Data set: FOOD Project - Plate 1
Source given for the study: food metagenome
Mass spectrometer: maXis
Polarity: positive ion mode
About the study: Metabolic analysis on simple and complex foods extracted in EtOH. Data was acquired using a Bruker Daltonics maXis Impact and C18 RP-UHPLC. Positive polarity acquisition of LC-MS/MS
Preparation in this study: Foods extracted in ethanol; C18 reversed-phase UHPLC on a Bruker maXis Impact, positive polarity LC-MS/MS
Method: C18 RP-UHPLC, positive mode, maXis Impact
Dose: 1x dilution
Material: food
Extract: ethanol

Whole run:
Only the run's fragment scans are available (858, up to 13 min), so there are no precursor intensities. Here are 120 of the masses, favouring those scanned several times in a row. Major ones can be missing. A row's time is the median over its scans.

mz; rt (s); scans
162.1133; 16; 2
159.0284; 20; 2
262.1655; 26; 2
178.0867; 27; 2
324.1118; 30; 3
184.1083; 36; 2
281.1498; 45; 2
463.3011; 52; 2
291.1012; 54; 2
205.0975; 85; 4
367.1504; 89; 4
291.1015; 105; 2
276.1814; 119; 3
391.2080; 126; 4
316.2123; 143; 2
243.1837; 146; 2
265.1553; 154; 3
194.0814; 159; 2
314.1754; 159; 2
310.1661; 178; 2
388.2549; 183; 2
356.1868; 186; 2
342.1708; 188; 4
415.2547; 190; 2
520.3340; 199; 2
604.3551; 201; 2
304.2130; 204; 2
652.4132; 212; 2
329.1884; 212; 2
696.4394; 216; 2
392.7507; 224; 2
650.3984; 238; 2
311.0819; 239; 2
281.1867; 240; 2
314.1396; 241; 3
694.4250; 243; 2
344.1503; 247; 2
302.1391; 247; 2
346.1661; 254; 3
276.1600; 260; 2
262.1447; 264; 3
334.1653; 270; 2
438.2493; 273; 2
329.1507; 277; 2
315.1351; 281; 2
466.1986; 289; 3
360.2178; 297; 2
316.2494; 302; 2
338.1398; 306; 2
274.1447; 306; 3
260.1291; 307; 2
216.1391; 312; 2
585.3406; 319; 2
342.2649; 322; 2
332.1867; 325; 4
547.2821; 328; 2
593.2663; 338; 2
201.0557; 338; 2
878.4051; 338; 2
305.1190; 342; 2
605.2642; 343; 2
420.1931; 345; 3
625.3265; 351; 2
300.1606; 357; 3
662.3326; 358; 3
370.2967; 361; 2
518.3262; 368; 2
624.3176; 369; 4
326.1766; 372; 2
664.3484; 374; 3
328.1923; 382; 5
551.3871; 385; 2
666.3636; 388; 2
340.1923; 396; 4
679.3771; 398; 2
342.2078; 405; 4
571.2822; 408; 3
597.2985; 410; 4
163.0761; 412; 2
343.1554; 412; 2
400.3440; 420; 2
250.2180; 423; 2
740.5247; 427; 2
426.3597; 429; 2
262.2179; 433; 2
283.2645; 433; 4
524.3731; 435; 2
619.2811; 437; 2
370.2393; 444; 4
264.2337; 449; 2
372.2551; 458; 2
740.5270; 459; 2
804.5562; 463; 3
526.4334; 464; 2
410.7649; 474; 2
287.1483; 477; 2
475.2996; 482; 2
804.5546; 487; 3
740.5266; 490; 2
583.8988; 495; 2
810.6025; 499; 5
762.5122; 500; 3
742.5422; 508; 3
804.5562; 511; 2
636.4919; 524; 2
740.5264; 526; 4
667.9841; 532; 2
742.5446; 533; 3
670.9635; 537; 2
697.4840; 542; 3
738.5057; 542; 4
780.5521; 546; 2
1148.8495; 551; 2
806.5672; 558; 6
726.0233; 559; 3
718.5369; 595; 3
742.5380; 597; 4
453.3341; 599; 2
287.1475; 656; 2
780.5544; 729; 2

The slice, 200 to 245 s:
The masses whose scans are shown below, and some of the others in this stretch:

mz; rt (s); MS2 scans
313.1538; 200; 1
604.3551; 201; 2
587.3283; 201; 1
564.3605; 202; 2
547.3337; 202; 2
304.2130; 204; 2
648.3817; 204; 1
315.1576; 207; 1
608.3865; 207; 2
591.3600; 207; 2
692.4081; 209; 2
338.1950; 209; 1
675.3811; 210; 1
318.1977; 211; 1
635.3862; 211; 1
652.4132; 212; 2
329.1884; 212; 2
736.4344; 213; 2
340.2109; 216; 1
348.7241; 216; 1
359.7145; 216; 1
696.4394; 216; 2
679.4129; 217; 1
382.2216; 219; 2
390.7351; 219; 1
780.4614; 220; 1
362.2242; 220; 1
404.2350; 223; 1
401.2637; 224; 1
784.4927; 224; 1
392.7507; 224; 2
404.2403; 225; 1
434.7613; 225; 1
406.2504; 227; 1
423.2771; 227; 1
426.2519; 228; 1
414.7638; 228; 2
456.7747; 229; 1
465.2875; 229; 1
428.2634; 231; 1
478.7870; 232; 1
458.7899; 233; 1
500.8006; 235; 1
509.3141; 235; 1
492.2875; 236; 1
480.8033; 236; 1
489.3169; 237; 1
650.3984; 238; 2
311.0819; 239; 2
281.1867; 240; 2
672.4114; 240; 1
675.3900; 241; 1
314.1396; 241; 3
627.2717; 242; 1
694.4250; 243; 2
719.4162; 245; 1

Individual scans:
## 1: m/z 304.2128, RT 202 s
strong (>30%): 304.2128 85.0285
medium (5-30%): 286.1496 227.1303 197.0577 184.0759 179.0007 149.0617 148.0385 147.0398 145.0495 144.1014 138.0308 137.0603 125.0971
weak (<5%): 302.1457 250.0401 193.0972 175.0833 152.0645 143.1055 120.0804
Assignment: Fragments are those of a acylcarnitine. Mass fits CAR 8:0;O, C15H29NO5, as [M+H]+.
Fragment ions: 85.0285 = C4H5O2+; 120.0804 = C8H10N+; 125.0971 = C8H13O+ (loss of C7H17NO4); 137.0603 = C8H9O2+; 144.1014 = C7H14NO2+ (loss of C8H16O3); 145.0495 = C6H9O4+ (loss of C9H21NO); 304.2128 = precursor

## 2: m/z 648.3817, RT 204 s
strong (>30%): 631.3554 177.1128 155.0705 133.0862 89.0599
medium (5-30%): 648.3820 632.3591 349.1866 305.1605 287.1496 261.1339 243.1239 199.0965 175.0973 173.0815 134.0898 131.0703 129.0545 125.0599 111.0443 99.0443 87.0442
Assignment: C28H58NO15+; most likely C28H54O15 as [M+NH4]+. No structure assigned.
Chance of each structure for C28H54O15 [M+NH4]+: OCCOCCOCCOCCOCCOCCOC1COC2C(OCCOCCOCCOCCOCCO)COC12 (in silico), p=8%; O=C(O)CCCCC(=O)OCCOCCOCCOCCOCCOCCOCCOCCOCCOCCOCCO, p=5%; other, p=87%
Fragment ions: 87.0442 = C4H7O2+; 89.0599 = C4H9O2+; 99.0443 = C5H7O2+; 111.0443 = C6H7O2+; 125.0599 = C7H9O2+; 129.0545 = C6H9O3+; 131.0703 = C6H11O3+; 133.0862 = C6H13O3+; 155.0705 = C8H11O3+; 173.0815 = C8H13O4+; 175.0973 = C8H15O4+; 177.1128 = C8H17O4+; 199.0965 = C10H15O4+; 243.1239 = C12H19O5+; 261.1339 = C12H21O6+; 287.1496 = C14H23O6+; 305.1605 = C14H25O7+; 349.1866 = C16H29O8+; 631.3554 = C28H55O15+ (loss of NH3); 648.3820 = precursor

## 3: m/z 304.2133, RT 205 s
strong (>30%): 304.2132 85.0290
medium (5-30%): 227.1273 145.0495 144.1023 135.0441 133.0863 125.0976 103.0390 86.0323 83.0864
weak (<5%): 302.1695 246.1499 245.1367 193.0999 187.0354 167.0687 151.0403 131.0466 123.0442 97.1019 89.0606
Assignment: Fragments are those of a acylcarnitine. Mass fits CAR 8:0;O, C15H29NO5, as [M+H]+.
Fragment ions: 83.0864 = C6H11+; 85.0290 = C4H5O2+; 97.1019 = C7H13+; 103.0390 = C4H7O3+; 133.0863 = C6H13O3+ (loss of C9H17NO2); 135.0441 = C8H7O2+; 144.1023 = C7H14NO2+ (loss of C8H16O3); 145.0495 = C6H9O4+ (loss of C9H21NO); 227.1273 = C12H19O4+; 304.2132 = precursor

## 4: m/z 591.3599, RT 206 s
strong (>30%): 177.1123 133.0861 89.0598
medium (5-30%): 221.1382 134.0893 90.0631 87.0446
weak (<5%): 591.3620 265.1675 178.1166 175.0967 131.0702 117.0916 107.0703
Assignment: [M+H]+, C26H54O14, OCCOCCOCCOCCOCCOCCOCCOCCOCCOCCOCCOCCOCCO, HO-PEG13-OH [level 2].
Fragment ions: 87.0446 = C4H7O2+; 89.0598 = C4H9O2+ from *CCOCCO; 117.0916 = C6H13O2+; 131.0702 = C6H11O3+; 133.0861 = C6H13O3+ from *CCOCCOCCO; 175.0967 = C8H15O4+; 177.1123 = C8H17O4+ from *CCOCCOCCOCCO; 221.1382 = C10H21O5+ from *CCOCCOCCOCCOCCO; 591.3620 = precursor

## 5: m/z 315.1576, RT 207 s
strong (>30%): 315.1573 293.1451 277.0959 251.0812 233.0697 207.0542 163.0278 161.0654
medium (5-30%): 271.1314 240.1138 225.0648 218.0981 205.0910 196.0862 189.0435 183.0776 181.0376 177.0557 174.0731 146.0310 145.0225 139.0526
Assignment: Unknown.

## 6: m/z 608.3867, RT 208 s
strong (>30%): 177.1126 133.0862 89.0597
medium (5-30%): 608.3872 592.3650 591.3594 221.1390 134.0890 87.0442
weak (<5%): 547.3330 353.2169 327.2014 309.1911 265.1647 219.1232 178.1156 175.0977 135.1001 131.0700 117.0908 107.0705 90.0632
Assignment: Appears at about the same time as scan 4, and the two masses fit one molecule, C26H54O14, as [M+H]+ there and [M+NH4]+ here. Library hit: HO-PEG13-OH; C26H54O14; [M+NH4]+; OCCOCCOCCOCCOCCOCCOCCOCCOCCOCCOCCOCCOCCO.
Fragment ions: 87.0442 = C4H7O2+; 89.0597 = C4H9O2+ from *CCOCCO; 117.0908 = C6H13O2+; 133.0862 = C6H13O3+ from *CCOCCOCCO; 177.1126 = C8H17O4+ from *CCOCCOCCOCCO; 219.1232 = C10H19O5+; 221.1390 = C10H21O5+ from *CCOCCOCCOCCOCCO; 265.1647 = C12H25O6+ from *CCOCCOCCOCCOCCOCCO; 309.1911 = C14H29O7+ from *CCOCCOCCOCCOCCOCCOCCO; 608.3872 = precursor

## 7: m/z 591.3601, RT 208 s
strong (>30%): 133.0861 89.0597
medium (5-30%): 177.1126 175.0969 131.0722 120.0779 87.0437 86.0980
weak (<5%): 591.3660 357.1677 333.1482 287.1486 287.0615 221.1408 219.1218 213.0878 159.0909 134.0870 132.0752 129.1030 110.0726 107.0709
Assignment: [M+H]+ of C26H54O14. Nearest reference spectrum HO-PEG13-OH, OCCOCCOCCOCCOCCOCCOCCOCCOCCOCCOCCOCCOCCO; the fit is partial, so an isomer is as likely.
Fragment ions: 87.0437 = C4H7O2+; 89.0597 = C4H9O2+; 133.0861 = C6H13O3+; 175.0969 = C8H15O4+; 177.1126 = C8H17O4+; 591.3660 = precursor

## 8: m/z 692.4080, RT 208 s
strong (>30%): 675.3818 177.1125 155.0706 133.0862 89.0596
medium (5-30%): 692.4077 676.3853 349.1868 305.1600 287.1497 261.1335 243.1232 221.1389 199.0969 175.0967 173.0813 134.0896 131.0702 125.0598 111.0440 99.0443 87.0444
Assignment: C30H62NO16+; most likely C30H58O16 as [M+NH4]+. No structure assigned.
Chance of each structure for C30H58O16 [M+NH4]+: OCCOCCOCCOCCOCCOCCOC1COC2C(OCCOCCOCCOCCOCCOCCO)COC12 (in silico), p=8%; O=C(O)CCCCC(=O)OCCOCCOCCOCCOCCOCCOCCOCCOCCOCCOCCOCCO, p=4%; O=C(CCCCC(=O)OCCOCCOCCOCCOCCOCCO)OCCOCCOCCOCCOCCOCCO (in silico), p=3%; other, p=85%
Fragment ions: 87.0444 = C4H7O2+; 89.0596 = C4H9O2+; 99.0443 = C5H7O2+; 111.0440 = C6H7O2+; 125.0598 = C7H9O2+; 131.0702 = C6H11O3+; 133.0862 = C6H13O3+; 155.0706 = C8H11O3+; 173.0813 = C8H13O4+; 175.0967 = C8H15O4+; 177.1125 = C8H17O4+; 199.0969 = C10H15O4+; 221.1389 = C10H21O5+; 243.1232 = C12H19O5+; 261.1335 = C12H21O6+; 287.1497 = C14H23O6+; 305.1600 = C14H25O7+; 349.1868 = C16H29O8+; 675.3818 = C30H59O16+ (loss of NH3); 692.4077 = precursor

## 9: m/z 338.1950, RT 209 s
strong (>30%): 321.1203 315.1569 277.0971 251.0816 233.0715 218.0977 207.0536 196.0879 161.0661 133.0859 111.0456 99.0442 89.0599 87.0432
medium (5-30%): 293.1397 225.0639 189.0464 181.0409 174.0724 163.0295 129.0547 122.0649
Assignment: Fragments with one fitting formula: 89.0599 C4H9O2+. Commonly read as 89.0599 (polyethylene glycol unit), though other structures fit.

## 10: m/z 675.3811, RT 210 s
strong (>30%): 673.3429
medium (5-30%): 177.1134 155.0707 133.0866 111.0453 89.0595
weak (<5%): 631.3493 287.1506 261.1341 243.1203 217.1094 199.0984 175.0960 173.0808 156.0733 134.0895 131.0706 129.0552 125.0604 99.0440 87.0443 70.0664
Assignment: Elutes with scan 8, and the two masses fit one molecule, C30H58O16, as [M+NH4]+ there and [M+H]+ here. So this ion is probably C30H59O16+.

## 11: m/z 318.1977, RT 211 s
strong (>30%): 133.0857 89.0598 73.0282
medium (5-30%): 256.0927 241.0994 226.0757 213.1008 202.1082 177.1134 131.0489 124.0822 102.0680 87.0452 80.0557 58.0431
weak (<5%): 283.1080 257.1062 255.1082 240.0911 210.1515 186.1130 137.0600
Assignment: Fragments with one fitting formula: 89.0598 C4H9O2+, 87.0452 C4H7O2+, 73.0282 C3H5O2+. Commonly read as 89.0598 (polyethylene glycol unit), though other structures fit.

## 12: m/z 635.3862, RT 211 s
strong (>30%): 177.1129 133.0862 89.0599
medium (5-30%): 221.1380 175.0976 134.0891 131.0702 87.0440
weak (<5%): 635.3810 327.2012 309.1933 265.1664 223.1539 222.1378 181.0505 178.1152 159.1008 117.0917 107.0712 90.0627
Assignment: [M+H]+ of C28H58O15, probably HO-PEG14-OH, OCCOCCOCCOCCOCCOCCOCCOCCOCCOCCOCCOCCOCCOCCO. Class: Organooxygen compounds.
Chance of each structure for C28H58O15 [M+H]+: HO-PEG14-OH, OCCOCCOCCOCCOCCOCCOCCOCCOCCOCCOCCOCCOCCOCCO, p=82%; other, p=18%
Fragment ions: 87.0440 = C4H7O2+; 89.0599 = C4H9O2+ from *CCOCCO; 131.0702 = C6H11O3+; 133.0862 = C6H13O3+ from *CCOCCOCCO; 175.0976 = C8H15O4+; 177.1129 = C8H17O4+ from *CCOCCOCCOCCO; 221.1380 = C10H21O5+ from *CCOCCOCCOCCOCCO; 635.3810 = precursor

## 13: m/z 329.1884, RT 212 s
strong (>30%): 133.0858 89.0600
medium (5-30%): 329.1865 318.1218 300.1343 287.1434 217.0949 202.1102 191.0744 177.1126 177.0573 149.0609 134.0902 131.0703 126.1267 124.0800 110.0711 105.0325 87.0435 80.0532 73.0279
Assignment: Fragments with one fitting formula: 110.0711 C5H8N3+, 89.0600 C4H9O2+, 87.0435 C4H7O2+, 73.0279 C3H5O2+. Commonly read as 89.0600 (polyethylene glycol unit), though other structures fit.

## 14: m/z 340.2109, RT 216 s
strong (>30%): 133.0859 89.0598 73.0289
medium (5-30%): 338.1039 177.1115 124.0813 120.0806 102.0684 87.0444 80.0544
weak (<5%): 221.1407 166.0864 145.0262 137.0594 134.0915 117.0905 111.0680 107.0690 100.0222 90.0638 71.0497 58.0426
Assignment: Tentative formulas, best first: C18H30NO5+ 0.19. Fragments with one fitting formula: 120.0806 C8H10N+, 89.0598 C4H9O2+, 87.0444 C4H7O2+, 73.0289 C3H5O2+. Commonly read as 89.0598 (polyethylene glycol unit), though other structures fit.

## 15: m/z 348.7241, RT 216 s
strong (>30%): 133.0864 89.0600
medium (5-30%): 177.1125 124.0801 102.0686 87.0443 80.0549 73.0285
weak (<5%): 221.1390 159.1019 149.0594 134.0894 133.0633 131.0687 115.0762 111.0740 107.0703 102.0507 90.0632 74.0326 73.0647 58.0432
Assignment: Fragments with one fitting formula: 89.0600 C4H9O2+, 87.0443 C4H7O2+, 73.0285 C3H5O2+. Commonly read as 89.0600 (polyethylene glycol unit), though other structures fit.

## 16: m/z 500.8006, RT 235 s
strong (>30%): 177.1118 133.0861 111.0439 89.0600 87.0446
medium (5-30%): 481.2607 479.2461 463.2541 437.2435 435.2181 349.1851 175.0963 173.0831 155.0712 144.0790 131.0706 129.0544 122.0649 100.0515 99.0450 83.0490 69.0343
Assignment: Fragments with one fitting formula: 155.0712 C8H11O3+, 99.0450 C5H7O2+, 89.0600 C4H9O2+, 87.0446 C4H7O2+, 69.0343 C4H5O+. Commonly read as 89.0600 (polyethylene glycol unit), though other structures fit.

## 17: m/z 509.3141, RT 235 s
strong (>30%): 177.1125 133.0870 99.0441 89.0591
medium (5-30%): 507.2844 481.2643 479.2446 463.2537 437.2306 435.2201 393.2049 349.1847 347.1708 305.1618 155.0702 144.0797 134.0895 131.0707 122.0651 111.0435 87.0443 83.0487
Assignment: Fragments with one fitting formula: 133.0870 C6H13O3+, 89.0591 C4H9O2+, 87.0443 C4H7O2+. Commonly read as 133.0870 (polyethylene glycol unit), 89.0591 (polyethylene glycol unit), though other structures fit.

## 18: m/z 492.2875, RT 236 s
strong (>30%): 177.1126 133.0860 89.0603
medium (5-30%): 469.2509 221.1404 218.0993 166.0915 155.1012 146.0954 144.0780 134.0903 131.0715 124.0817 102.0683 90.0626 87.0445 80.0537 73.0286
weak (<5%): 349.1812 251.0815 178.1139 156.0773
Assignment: Fragments with one fitting formula: 131.0715 C6H11O3+, 89.0603 C4H9O2+, 87.0445 C4H7O2+, 73.0286 C3H5O2+. Commonly read as 89.0603 (polyethylene glycol unit), though other structures fit.

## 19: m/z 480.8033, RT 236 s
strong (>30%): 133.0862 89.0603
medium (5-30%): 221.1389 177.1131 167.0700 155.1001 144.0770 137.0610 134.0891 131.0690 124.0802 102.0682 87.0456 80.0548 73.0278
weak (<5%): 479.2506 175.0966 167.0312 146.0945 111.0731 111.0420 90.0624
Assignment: Fragments with one fitting formula: 137.0610 C8H9O2+, 89.0603 C4H9O2+, 73.0278 C3H5O2+. Commonly read as 89.0603 (polyethylene glycol unit), though other structures fit.

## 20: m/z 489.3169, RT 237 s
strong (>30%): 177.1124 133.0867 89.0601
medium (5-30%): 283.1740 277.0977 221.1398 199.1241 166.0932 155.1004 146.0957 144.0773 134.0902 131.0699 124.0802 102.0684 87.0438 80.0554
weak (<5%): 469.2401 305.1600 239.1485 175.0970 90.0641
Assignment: Fragments with one fitting formula: 133.0867 C6H13O3+, 89.0601 C4H9O2+, 87.0438 C4H7O2+. Commonly read as 133.0867 (polyethylene glycol unit), 89.0601 (polyethylene glycol unit), though other structures fit.

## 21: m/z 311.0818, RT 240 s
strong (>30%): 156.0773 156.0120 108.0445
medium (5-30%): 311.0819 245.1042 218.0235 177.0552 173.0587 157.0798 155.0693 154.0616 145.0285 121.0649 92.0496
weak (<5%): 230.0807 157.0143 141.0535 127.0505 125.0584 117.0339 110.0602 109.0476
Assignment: Composition C12H15N4O4S+; not identified further. Class: Benzene and substituted derivatives.
Fragment ions: 92.0496 = C6H6N+; 108.0445 = C6H6NO+; 121.0649 = C8H9O+ (loss of C4H6N4O3S); 145.0285 = C9H5O2+ (loss of C3H10N4O2S); 154.0616 = C6H8N3O2+ (loss of C6H7NO2S); 156.0120 = C6H6NO2S+ (loss of C6H9N3O2); 156.0773 = C6H10N3O2+ (loss of C6H5NO2S); 177.0552 = C10H9O3+ (loss of C2H6N4OS); 218.0235 = C6H8N3O4S+ (loss of C6H7N); 245.1042 = C12H13N4O2+ (loss of H2O2S); 311.0819 = precursor

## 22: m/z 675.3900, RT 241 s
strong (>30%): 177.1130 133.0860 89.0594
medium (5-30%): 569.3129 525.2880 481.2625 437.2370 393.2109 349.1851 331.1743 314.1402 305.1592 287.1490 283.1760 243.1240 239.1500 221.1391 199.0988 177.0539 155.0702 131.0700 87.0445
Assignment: Fragments with one fitting formula: 89.0594 C4H9O2+, 87.0445 C4H7O2+. Commonly read as 89.0594 (polyethylene glycol unit), though other structures fit.

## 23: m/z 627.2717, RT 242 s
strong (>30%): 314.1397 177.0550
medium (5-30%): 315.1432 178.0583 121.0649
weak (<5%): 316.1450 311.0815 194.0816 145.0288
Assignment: Composition C36H39N2O8+; not identified further. Class: Phenols.
Fragment ions: 121.0649 = C8H9O+; 177.0550 = C10H9O3+; 314.1397 = C18H20NO4+

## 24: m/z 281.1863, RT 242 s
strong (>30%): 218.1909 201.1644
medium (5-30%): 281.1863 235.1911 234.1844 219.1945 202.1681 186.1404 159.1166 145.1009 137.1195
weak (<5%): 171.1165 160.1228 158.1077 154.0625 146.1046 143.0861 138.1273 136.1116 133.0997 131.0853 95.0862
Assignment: Tentative formulas, best first: C15H25N2O3+ 0.66. The first would be C15H24N2O3 as [M+H]+. Assuming C15H25N2O3+: assigned ions: 159.1166 C12H15+, 145.1009 C11H13+, 138.1273 C9H16N+, 136.1116 C9H14N+, 131.0853 C10H11+.

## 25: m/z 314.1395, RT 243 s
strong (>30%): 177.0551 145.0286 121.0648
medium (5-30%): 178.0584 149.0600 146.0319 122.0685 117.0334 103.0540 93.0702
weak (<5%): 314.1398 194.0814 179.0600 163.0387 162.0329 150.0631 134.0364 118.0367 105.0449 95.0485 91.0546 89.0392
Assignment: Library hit: feruloyltyramine; C18H19NO4; [M+H]+; COc1cc(C=CC(=O)NCCc2ccc(O)cc2)ccc1O. (Benzenoids / Phenols).
Fragment ions: 89.0392 = C7H5+; 91.0546 = C7H7+ benzyl/tropylium; 93.0702 = C7H9+; 95.0485 = C6H7O+ from *c1ccc(O)cc1; 103.0540 = C8H7+; 117.0334 = C8H5O+ (loss of C10H15NO3); 121.0648 = C8H9O+ from *CCc1ccc(O)cc1; 145.0286 = C9H5O2+ (loss of C9H15NO2); 149.0600 = C9H9O2+ from *C=Cc1ccc(O)c(OC)c1; 163.0387 = C9H7O3+ caffeoyl acylium; 177.0551 = C10H9O3+ feruloyl acylium; 194.0814 = C10H12NO3+ from *NC(=O)C=Cc1ccc(O)c(OC)c1; 314.1398 = precursor

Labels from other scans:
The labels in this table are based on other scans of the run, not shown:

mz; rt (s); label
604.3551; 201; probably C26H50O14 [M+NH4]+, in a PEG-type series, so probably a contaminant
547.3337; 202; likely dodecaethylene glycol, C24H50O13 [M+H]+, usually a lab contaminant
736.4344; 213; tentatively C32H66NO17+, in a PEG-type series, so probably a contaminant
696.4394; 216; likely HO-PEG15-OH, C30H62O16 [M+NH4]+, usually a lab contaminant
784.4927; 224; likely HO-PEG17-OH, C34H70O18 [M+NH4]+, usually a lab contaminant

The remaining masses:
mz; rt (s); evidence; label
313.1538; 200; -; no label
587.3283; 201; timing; probably [M+H]+ of the molecule that gives 604.3551 (C26H50O14), in a PEG-type series, so probably a contaminant
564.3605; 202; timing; probably [M+NH4]+ of the molecule that gives 547.3337 (likely dodecaethylene glycol), usually a lab contaminant
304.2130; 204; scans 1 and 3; CAR 8:0;O, C15H29NO5 [M+H]+
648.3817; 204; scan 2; probably C28H54O15 [M+NH4]+, in a PEG-type series, so probably a contaminant
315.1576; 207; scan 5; no label
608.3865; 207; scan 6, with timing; probably [M+NH4]+ of the molecule that gives 591.3600 (putatively HO-PEG13-OH), usually a lab contaminant
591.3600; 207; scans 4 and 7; putatively HO-PEG13-OH, C26H54O14 [M+H]+, usually a lab contaminant
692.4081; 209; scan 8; probably C30H58O16 [M+NH4]+, in a PEG-type series, so probably a contaminant
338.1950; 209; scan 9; no label
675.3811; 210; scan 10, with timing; probably [M+H]+ of the molecule that gives 692.4081 (C30H58O16), in a PEG-type series, so probably a contaminant
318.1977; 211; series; likely an ethoxylated polymer, one of a series 44.026 Da apart in neutral mass
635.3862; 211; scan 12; likely HO-PEG14-OH, C28H58O15 [M+H]+, usually a lab contaminant
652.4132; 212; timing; probably [M+NH4]+ of the molecule that gives 635.3862 (likely HO-PEG14-OH), usually a lab contaminant
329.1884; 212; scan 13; no label
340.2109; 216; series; likely an ethoxylated polymer, one of a series 44.026 Da apart in neutral mass
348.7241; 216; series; likely an ethoxylated polymer, one of a series 44.026 Da apart in neutral mass
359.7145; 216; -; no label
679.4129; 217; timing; probably [M+H]+ of the molecule that gives 696.4394 (likely HO-PEG15-OH), usually a lab contaminant
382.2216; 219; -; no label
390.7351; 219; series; likely an ethoxylated polymer, one of a series 44.026 Da apart in neutral mass
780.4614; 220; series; likely an ethoxylated polymer, one of a series 44.026 Da apart in neutral mass
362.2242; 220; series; likely an ethoxylated polymer, one of a series 44.026 Da apart in neutral mass
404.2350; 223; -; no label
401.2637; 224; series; likely an ethoxylated polymer, one of a series 44.026 Da apart in neutral mass
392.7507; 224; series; likely an ethoxylated polymer, one of a series 44.026 Da apart in neutral mass
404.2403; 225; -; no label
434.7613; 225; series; likely an ethoxylated polymer, one of a series 44.026 Da apart in neutral mass
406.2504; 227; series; likely an ethoxylated polymer, one of a series 44.026 Da apart in neutral mass
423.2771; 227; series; likely an ethoxylated polymer, one of a series 44.026 Da apart in neutral mass
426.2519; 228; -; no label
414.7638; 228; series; likely an ethoxylated polymer, one of a series 44.026 Da apart in neutral mass
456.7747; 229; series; likely an ethoxylated polymer, one of a series 44.026 Da apart in neutral mass
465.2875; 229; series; likely an ethoxylated polymer, one of a series 44.026 Da apart in neutral mass
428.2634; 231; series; likely an ethoxylated polymer, one of a series 44.026 Da apart in neutral mass
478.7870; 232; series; likely an ethoxylated polymer, one of a series 44.026 Da apart in neutral mass
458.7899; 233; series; likely an ethoxylated polymer, one of a series 44.026 Da apart in neutral mass
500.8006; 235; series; likely an ethoxylated polymer, one of a series 44.026 Da apart in neutral mass
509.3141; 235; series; likely an ethoxylated polymer, one of a series 44.026 Da apart in neutral mass
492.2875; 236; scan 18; no label
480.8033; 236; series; likely an ethoxylated polymer, one of a series 44.026 Da apart in neutral mass
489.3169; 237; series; likely an ethoxylated polymer, one of a series 44.026 Da apart in neutral mass
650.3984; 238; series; likely an ethoxylated polymer, one of a series 44.026 Da apart in neutral mass
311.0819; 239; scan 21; C12H15N4O4S+
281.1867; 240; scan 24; no label
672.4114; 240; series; likely an ethoxylated polymer, one of a series 44.026 Da apart in neutral mass
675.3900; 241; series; likely an ethoxylated polymer, one of a series 44.026 Da apart in neutral mass
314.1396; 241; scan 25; putatively feruloyltyramine, C18H19NO4 [M+H]+
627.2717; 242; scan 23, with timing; probably [2M+H]+ of the molecule that gives 314.1396 (putatively feruloyltyramine)
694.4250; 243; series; likely an ethoxylated polymer, one of a series 44.026 Da apart in neutral mass
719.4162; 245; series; likely an ethoxylated polymer, one of a series 44.026 Da apart in neutral mass

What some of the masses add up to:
- At 201 s, 2 masses probably come from one molecule, C26H50O14, in a PEG-type series, so probably a contaminant: 604.3551 [M+NH4]+ and 587.3283 [M+H]+.
- At 202 s, 2 masses probably come from one molecule, likely dodecaethylene glycol (C24H50O13), usually a lab contaminant: 547.3337 [M+H]+ and 564.3605 [M+NH4]+.
- At 207 s, 2 masses probably come from one molecule, putatively HO-PEG13-OH (C26H54O14), usually a lab contaminant: 591.3600 [M+H]+ and 608.3865 [M+NH4]+.
- At 209 s, 2 masses probably come from one molecule, C30H58O16, in a PEG-type series, so probably a contaminant: 692.4081 [M+NH4]+ and 675.3811 [M+H]+.
- At 211 s, 2 masses probably come from one molecule, likely HO-PEG14-OH (C28H58O15), usually a lab contaminant: 635.3862 [M+H]+ and 652.4132 [M+NH4]+.
- At 216 s, 2 masses probably come from one molecule, likely HO-PEG15-OH (C30H62O16), usually a lab contaminant: 696.4394 [M+NH4]+ and 679.4129 [M+H]+.
- At 241 s, 2 masses probably come from one molecule, putatively feruloyltyramine (C18H19NO4): 314.1396 [M+H]+ and 627.2717 [2M+H]+.